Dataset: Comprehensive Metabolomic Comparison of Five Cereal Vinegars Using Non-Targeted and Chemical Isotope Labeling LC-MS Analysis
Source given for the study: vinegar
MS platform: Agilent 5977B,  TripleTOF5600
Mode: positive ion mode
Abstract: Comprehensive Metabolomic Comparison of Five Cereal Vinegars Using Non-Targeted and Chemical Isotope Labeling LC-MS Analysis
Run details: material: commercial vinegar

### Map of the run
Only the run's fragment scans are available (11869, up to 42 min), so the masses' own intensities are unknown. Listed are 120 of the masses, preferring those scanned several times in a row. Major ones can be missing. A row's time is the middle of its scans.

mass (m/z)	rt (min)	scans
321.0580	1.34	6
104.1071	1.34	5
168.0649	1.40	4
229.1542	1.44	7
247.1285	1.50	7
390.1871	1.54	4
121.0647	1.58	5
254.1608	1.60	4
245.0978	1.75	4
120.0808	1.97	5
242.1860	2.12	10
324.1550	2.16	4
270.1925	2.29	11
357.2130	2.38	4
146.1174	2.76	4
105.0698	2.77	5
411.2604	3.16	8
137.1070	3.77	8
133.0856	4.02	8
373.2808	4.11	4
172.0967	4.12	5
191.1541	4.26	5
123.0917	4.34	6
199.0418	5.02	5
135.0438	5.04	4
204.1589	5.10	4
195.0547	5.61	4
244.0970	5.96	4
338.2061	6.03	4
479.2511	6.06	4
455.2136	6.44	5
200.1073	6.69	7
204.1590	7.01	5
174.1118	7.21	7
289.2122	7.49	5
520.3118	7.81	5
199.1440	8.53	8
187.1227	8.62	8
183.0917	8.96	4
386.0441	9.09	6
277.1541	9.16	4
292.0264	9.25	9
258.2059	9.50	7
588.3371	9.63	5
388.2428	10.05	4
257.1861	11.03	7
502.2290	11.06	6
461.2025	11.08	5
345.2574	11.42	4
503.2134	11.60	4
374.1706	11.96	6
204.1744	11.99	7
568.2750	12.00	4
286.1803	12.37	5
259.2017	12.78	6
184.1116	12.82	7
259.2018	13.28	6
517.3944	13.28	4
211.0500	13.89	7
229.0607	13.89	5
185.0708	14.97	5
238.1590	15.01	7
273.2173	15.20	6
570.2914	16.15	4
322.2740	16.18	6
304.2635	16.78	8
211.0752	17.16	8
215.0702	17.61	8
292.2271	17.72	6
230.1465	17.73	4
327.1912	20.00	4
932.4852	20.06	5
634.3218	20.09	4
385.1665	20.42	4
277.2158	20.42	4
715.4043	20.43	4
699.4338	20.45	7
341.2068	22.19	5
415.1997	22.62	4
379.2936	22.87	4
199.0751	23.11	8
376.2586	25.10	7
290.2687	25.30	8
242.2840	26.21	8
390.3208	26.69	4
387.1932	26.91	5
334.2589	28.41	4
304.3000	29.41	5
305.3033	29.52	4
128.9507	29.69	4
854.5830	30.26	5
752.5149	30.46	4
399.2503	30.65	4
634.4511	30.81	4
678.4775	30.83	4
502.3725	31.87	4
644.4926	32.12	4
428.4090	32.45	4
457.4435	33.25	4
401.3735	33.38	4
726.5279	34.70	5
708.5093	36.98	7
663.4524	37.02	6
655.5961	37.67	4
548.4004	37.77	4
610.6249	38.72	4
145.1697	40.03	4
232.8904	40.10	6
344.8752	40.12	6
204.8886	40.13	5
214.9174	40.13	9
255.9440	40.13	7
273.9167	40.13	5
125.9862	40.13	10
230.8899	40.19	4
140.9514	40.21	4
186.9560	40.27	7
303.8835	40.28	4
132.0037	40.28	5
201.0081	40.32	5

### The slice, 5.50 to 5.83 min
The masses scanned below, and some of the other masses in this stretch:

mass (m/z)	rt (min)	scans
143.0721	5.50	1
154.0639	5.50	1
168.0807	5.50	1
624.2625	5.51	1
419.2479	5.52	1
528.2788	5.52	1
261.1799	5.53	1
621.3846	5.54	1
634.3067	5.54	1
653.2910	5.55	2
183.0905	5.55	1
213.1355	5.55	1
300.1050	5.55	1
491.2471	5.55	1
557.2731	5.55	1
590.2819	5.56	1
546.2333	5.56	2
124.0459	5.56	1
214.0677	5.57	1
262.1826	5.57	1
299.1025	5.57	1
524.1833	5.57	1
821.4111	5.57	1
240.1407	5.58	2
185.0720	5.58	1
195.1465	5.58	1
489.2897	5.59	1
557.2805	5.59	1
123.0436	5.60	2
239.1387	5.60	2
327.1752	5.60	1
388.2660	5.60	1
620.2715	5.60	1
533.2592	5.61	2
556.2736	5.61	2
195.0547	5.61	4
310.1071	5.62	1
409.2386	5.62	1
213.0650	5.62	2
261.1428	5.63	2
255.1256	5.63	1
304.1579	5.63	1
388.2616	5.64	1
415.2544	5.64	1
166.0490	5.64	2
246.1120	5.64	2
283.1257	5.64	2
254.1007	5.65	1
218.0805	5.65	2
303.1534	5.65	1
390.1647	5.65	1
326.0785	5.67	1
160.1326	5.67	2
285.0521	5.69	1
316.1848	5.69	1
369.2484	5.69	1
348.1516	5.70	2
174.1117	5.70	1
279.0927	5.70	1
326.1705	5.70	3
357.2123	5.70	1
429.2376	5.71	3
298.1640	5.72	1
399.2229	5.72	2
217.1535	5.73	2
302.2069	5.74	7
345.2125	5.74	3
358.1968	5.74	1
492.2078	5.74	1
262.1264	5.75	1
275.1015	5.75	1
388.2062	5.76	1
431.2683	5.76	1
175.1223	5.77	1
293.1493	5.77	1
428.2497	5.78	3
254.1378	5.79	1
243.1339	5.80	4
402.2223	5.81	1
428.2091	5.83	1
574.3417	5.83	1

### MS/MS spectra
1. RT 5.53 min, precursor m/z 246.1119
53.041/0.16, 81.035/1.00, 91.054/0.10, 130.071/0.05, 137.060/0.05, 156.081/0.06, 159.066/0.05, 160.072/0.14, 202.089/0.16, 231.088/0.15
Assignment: Assigned product ions: 156.081 C11H10N+, 91.054 C7H7+. Tentative composition C14H16NO3+.

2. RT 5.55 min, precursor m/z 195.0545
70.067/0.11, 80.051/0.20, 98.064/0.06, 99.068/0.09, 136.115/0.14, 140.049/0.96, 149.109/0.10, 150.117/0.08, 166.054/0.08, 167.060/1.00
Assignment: Ion formula C12H7N2O+; adduct and structure open. This ion alone may not settle the call.

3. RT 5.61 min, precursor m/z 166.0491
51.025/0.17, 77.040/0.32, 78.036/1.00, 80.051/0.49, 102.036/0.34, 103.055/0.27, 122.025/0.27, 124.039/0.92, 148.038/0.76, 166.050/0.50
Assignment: Mass differences fit H2O to 148.038, C2H2O to 124.039. By mass alone: 103.055 C8H7+, 80.051 C5H6N+.

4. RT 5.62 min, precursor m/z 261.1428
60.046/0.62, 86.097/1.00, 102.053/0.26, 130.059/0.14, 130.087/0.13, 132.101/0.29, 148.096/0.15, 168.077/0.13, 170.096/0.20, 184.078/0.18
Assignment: Mass differences fit C5H7NO3 to 132.101. Peaks explained: 148.096 C6H14NO3+, 132.101 C6H14NO2+, 86.097 C5H12N+. Tentative composition C11H21N2O5+.

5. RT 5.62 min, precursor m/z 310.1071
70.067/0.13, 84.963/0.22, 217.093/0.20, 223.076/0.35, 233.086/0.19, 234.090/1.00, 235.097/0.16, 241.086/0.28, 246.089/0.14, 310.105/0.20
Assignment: Tentative composition C18H16NO4+.

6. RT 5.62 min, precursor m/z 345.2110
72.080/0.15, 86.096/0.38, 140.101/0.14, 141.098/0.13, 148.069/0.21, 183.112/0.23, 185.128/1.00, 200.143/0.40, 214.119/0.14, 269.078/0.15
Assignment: Tentative composition C15H29N4O5+. This scan alone may not settle the call.

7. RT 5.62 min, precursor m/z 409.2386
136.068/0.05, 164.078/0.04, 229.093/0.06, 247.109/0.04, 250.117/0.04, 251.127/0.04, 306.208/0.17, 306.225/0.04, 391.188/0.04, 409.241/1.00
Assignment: Likely formula C18H34N4O5 ([M+Na]+, ion C18H34N4NaO5+). This ion alone may not settle the call.

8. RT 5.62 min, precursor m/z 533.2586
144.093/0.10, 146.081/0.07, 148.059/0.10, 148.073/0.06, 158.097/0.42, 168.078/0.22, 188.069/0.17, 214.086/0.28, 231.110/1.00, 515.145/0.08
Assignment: By mass alone: 158.097 C11H12N+, 146.081 C6H12NO3+.

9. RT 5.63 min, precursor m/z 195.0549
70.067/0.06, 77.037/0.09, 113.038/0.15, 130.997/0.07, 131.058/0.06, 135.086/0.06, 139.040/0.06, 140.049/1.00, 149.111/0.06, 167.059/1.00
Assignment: Ion formula C12H7N2O+; adduct and structure open. This ion alone may not settle the call.

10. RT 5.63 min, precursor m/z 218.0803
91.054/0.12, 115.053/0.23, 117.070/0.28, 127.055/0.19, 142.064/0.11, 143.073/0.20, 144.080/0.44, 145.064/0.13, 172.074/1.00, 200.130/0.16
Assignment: Mass differences fit CH2O2 to 172.074, C2H2O3 to 144.080. Peaks explained: 145.064 C10H9O+, 144.080 C10H10N+, 127.055 C10H7+, 117.070 C9H9+, 115.053 C9H7+, 91.054 C7H7+. Ion formula C12H12NO3+; adduct and structure open.

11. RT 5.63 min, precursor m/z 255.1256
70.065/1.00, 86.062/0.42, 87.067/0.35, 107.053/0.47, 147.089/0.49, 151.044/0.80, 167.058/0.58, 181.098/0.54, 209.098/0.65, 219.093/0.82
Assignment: By mass alone: 70.065 C4H8N+.

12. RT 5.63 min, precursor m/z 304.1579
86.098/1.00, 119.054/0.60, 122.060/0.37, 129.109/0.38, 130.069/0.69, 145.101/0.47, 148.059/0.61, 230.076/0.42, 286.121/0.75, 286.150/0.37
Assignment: Mass differences fit H2O to 286.150. Tentative composition C13H23N2O6+. What was isolated is the M+1 isotope of that ion.

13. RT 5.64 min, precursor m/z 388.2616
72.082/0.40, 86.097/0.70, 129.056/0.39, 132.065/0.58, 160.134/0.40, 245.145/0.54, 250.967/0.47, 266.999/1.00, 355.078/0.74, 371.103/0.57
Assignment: Tentative composition C18H35N4O5+. What was isolated is the M+1 isotope of that ion.

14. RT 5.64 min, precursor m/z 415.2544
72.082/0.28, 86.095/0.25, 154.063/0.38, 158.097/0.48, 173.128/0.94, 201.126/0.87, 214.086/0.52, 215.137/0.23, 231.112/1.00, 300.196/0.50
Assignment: By mass alone: 158.097 C11H12N+.

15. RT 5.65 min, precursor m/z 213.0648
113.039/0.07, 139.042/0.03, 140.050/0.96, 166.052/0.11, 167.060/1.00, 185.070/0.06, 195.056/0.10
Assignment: Fragment formulas: 195.056 C12H7N2O+, 167.060 C11H7N2+, 140.050 C10H6N+, 113.039 C9H5+. Likely formula C12H8N2O2 ([M+H]+, ion C12H9N2O2+).
Ranked candidates for C12H8N2O2 [M+H]+: 1H-pyrrolo[3,2-h]quinoline-2-carboxylic acid, O=C(O)c1cc2ccc3cccnc3c2[nH]1, p=6%; 9H-pyrido[3,4-b]indole-3-carboxylic acid, O=C(O)c1cc2c(cn1)[nH]c1ccccc12, p=6%; not listed, p=88%

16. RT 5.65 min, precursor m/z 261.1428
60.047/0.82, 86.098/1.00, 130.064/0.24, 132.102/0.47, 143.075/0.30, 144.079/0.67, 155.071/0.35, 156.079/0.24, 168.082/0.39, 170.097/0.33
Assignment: Mass differences fit C5H7NO3 to 132.102. By mass alone: 170.097 C12H12N+, 86.098 C5H12N+.

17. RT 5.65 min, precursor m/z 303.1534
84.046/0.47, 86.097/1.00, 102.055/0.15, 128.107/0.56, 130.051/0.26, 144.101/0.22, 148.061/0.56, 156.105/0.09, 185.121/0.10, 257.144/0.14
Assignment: Assigned ions: 148.061 C5H10NO4+, 128.107 C7H14NO+, 86.097 C5H12N+. Likely formula C13H22N2O6 ([M+H]+, ion C13H23N2O6+).

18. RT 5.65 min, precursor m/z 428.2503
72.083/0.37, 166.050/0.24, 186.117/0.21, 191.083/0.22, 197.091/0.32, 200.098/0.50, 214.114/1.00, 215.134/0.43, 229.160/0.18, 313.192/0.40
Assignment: Likely formula C19H33N5O6 ([M+H]+, ion C19H34N5O6+). Class: Carboxylic acids and derivatives. This scan alone may not settle the call.
Ranked candidates for C19H33N5O6 [M+H]+: CC(C)C(N)C(=O)NC(CC(N)=O)C(=O)NC(C(=O)N1CCCC1C(=O)O)C(C)C (in silico), p=9%; CC(C)C(NC(=O)C(N)CC(N)=O)C(=O)NC(C(=O)N1CCCC1C(=O)O)C(C)C (in silico), p=6%; not listed, p=85%

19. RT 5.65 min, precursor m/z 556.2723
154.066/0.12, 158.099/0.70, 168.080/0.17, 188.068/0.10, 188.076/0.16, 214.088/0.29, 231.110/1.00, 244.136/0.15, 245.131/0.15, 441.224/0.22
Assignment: Tentative composition C23H38N7O9+. The call may need more than this one scan.

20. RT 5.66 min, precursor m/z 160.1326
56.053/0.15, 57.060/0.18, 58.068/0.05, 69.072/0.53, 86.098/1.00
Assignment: Ion formula C8H18NO2+; adduct and structure open.

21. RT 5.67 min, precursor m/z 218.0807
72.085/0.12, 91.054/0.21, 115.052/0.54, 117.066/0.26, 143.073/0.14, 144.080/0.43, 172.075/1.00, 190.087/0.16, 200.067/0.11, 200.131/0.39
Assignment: Mass differences fit CO to 190.087, CH2O2 to 172.075, C2H2O3 to 144.080. By mass alone: 91.054 C7H7+.

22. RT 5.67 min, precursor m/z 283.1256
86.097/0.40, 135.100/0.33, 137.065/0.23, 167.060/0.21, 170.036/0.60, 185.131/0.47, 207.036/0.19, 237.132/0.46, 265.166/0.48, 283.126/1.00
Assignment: By mass alone: 135.100 C6H15O3+, 86.097 C5H12N+.

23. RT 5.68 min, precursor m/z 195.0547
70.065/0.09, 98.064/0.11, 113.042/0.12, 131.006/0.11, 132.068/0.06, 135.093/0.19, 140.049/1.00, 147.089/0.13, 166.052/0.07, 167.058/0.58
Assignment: Elutes with scan 15, and together they fit one molecule, C12H8N2O2, as [M+H]+ there and [M+H-H2O]+ here. The ion is then C12H7N2O+.

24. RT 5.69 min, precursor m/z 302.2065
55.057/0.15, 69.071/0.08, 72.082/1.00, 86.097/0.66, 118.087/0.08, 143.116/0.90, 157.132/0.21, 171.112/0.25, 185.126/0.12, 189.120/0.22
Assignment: By mass alone: 118.087 C5H12NO2+, 86.097 C5H12N+, 69.071 C5H9+.

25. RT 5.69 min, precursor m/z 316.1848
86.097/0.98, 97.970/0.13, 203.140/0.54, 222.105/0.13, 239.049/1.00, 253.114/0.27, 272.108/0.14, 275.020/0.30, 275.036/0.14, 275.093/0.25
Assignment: By mass alone: 86.097 C5H12N+.

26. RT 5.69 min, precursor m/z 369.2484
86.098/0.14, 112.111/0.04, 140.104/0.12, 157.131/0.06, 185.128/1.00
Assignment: Assigned product ions: 185.128 C9H17N2O2+, 86.098 C5H12N+. Ion formula C18H33N4O4+; adduct and structure open.

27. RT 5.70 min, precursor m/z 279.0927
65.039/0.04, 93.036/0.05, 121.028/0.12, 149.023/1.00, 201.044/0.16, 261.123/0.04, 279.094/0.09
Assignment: Ranked ion formulas (unconfirmed): C10H20N2O3PS+, score 0.15.

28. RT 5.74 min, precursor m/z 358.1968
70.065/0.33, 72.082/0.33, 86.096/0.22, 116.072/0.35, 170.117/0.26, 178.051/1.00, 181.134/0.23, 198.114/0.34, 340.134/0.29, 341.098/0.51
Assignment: By mass alone: 86.096 C5H12N+, 72.082 C4H10N+, 70.065 C4H8N+.

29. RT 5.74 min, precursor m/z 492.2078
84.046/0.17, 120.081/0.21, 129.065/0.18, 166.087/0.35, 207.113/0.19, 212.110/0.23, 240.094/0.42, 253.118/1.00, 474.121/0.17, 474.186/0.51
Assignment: Assigned ions: 253.118 C12H17N2O4+, 240.094 C5H14N5O6+, 207.113 C11H15N2O2+, 166.087 C9H12NO2+, 129.065 C5H9N2O2+, 120.081 C8H10N+. Tentative composition C22H30N5O8+.

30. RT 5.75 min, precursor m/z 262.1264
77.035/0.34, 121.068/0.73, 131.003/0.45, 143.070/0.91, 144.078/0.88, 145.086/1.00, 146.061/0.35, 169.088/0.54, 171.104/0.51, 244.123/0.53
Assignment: Tentative composition C14H17N2O3+. What was isolated is the M+1 isotope of that ion.

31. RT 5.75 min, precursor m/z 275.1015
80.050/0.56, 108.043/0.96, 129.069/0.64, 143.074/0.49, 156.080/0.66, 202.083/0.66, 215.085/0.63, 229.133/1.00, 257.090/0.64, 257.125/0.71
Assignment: Mass differences fit H2O to 257.090. By mass alone: 80.050 C5H6N+.

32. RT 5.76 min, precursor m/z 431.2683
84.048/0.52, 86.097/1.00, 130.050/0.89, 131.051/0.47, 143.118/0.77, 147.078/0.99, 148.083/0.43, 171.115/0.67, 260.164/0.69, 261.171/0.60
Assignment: By mass alone: 130.050 C5H8NO3+, 86.097 C5H12N+.

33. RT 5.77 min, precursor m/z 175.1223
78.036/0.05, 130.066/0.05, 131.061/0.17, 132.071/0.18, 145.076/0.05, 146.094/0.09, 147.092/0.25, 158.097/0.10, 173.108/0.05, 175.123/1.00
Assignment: Assigned ions: 158.097 C11H12N+, 147.092 C9H11N2+, 131.061 C8H7N2+. Likely formula C11H14N2 ([M+H]+, ion C11H15N2+).

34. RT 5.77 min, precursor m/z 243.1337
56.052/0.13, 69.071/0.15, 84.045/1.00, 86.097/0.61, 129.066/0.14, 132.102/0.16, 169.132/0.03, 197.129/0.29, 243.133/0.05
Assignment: Peaks explained: 197.129 C10H17N2O2+, 132.102 C6H14NO2+, 86.097 C5H12N+, 84.045 C4H6NO+. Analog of Pyroglutamylvaline (CC(C)C(NC(=O)C1CCC(=O)N1)C(=O)O); mass difference +14.0157, +CH2. That gives C11H18N2O4 ([M+H]+). Reads as one more CH2 (methylated form or homolog). The scaffold is a hypothesis.

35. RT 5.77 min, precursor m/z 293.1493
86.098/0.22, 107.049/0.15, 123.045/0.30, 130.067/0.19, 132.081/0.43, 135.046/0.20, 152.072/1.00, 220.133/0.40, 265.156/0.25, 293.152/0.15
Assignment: Fragment formulas: 220.133 C13H18NO2+, 152.072 C8H10NO2+, 132.081 C9H10N+, 123.045 C7H7O2+. Likely formula C15H20N2O4 ([M+H]+, ion C15H21N2O4+).

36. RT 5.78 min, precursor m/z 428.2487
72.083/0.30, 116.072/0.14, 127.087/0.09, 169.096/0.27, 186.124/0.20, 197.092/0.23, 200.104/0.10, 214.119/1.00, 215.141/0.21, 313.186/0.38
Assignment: Peaks explained: 313.186 C14H25N4O4+, 214.119 C9H16N3O3+, 200.104 C8H14N3O3+, 197.092 C9H13N2O3+, 186.124 C8H16N3O2+, 116.072 C5H10NO2+. Likely formula C19H33N5O6 ([M+H]+, ion C19H34N5O6+).
Ranked candidates for C19H33N5O6 [M+H]+: CC(C)C(N)C(=O)NC(CC(N)=O)C(=O)NC(C(=O)N1CCCC1C(=O)O)C(C)C (in silico), p=10%; CC(C)C(NC(=O)C(N)CC(N)=O)C(=O)NC(C(=O)N1CCCC1C(=O)O)C(C)C (in silico), p=6%; not listed, p=84%

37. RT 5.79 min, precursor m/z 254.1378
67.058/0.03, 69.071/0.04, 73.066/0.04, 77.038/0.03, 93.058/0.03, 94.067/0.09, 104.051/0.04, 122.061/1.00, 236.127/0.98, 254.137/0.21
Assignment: Peaks explained: 236.127 C13H18NO3+, 122.061 C7H8NO+. Likely formula C13H19NO4 ([M+H]+, ion C13H20NO4+).

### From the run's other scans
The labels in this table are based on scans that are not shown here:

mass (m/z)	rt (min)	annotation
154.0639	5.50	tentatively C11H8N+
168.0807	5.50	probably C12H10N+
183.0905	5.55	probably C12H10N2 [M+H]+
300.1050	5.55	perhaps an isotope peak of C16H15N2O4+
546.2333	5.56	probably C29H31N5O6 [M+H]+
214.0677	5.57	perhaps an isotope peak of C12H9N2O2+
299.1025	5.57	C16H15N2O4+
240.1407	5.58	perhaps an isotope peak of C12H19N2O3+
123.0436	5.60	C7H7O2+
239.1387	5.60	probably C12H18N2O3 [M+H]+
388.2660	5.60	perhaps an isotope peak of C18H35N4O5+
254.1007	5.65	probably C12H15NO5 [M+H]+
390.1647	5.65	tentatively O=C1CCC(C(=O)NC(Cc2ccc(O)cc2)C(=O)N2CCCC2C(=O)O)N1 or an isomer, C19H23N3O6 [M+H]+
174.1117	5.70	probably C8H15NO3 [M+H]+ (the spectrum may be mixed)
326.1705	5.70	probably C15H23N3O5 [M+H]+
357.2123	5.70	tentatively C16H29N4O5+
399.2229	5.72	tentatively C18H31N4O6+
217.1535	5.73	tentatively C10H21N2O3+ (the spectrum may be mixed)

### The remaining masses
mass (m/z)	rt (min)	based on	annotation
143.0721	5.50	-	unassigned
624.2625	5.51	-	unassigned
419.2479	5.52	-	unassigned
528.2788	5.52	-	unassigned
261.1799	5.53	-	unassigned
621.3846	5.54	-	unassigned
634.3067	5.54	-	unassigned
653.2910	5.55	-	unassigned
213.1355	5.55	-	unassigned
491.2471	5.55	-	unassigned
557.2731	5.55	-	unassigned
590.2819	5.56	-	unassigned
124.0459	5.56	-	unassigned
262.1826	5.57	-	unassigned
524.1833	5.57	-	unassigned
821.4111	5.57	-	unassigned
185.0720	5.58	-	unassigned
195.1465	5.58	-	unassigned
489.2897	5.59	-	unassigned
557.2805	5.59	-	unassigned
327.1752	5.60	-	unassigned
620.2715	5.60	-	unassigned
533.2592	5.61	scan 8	unassigned
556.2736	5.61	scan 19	tentatively C23H38N7O9+
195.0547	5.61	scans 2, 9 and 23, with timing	probably [M+H-H2O]+ of the molecule that gives 213.0650 (C12H8N2O2)
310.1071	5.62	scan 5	tentatively C18H16NO4+
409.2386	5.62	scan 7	probably C18H34N4O5 [M+Na]+
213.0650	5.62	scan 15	probably C12H8N2O2 [M+H]+
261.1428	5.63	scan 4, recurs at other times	tentatively C11H21N2O5+ (perhaps background, or a peak's tail)
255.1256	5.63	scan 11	unassigned
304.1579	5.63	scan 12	perhaps an isotope peak of C13H23N2O6+
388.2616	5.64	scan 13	perhaps an isotope peak of C18H35N4O5+
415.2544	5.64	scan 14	unassigned
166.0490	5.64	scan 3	unassigned
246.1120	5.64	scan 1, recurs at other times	tentatively C14H16NO3+ (perhaps background, or a peak's tail)
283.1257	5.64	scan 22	unassigned
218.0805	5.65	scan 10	C12H12NO3+
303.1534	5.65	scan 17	probably C13H22N2O6 [M+H]+
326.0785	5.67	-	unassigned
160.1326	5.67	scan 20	C8H18NO2+
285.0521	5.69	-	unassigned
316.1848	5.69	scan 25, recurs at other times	unassigned (perhaps background, or a peak's tail)
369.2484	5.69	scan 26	C18H33N4O4+
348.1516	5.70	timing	probably [M+Na]+ of the molecule that gives 326.1705 (C15H23N3O5)
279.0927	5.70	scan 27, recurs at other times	unassigned (perhaps background, or a peak's tail)
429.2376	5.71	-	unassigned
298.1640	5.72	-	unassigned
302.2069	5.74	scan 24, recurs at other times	unassigned (perhaps background, or a peak's tail)
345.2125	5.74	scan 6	tentatively C15H29N4O5+
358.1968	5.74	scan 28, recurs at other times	unassigned (perhaps background, or a peak's tail)
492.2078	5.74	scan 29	tentatively C22H30N5O8+
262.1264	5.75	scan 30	perhaps an isotope peak of C14H17N2O3+
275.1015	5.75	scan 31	unassigned
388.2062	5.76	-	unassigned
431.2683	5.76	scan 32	unassigned
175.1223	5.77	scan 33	probably C11H14N2 [M+H]+
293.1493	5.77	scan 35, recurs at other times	probably C15H20N2O4 [M+H]+ (perhaps background, or a peak's tail)
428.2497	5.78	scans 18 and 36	probably C19H33N5O6 [M+H]+
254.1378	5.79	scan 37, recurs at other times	probably C13H19NO4 [M+H]+ (perhaps background, or a peak's tail)
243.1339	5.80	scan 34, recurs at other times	probably C11H18N2O4 [M+H]+ (perhaps background, or a peak's tail)
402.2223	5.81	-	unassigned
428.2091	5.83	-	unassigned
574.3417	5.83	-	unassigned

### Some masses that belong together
- At 5.62 min, 2 masses probably come from one molecule, C12H8N2O2: 213.0650 [M+H]+ and 195.0547 [M+H-H2O]+.
- At 5.70 min, 2 masses probably come from one molecule, C15H23N3O5: 326.1705 [M+H]+ and 348.1516 [M+Na]+.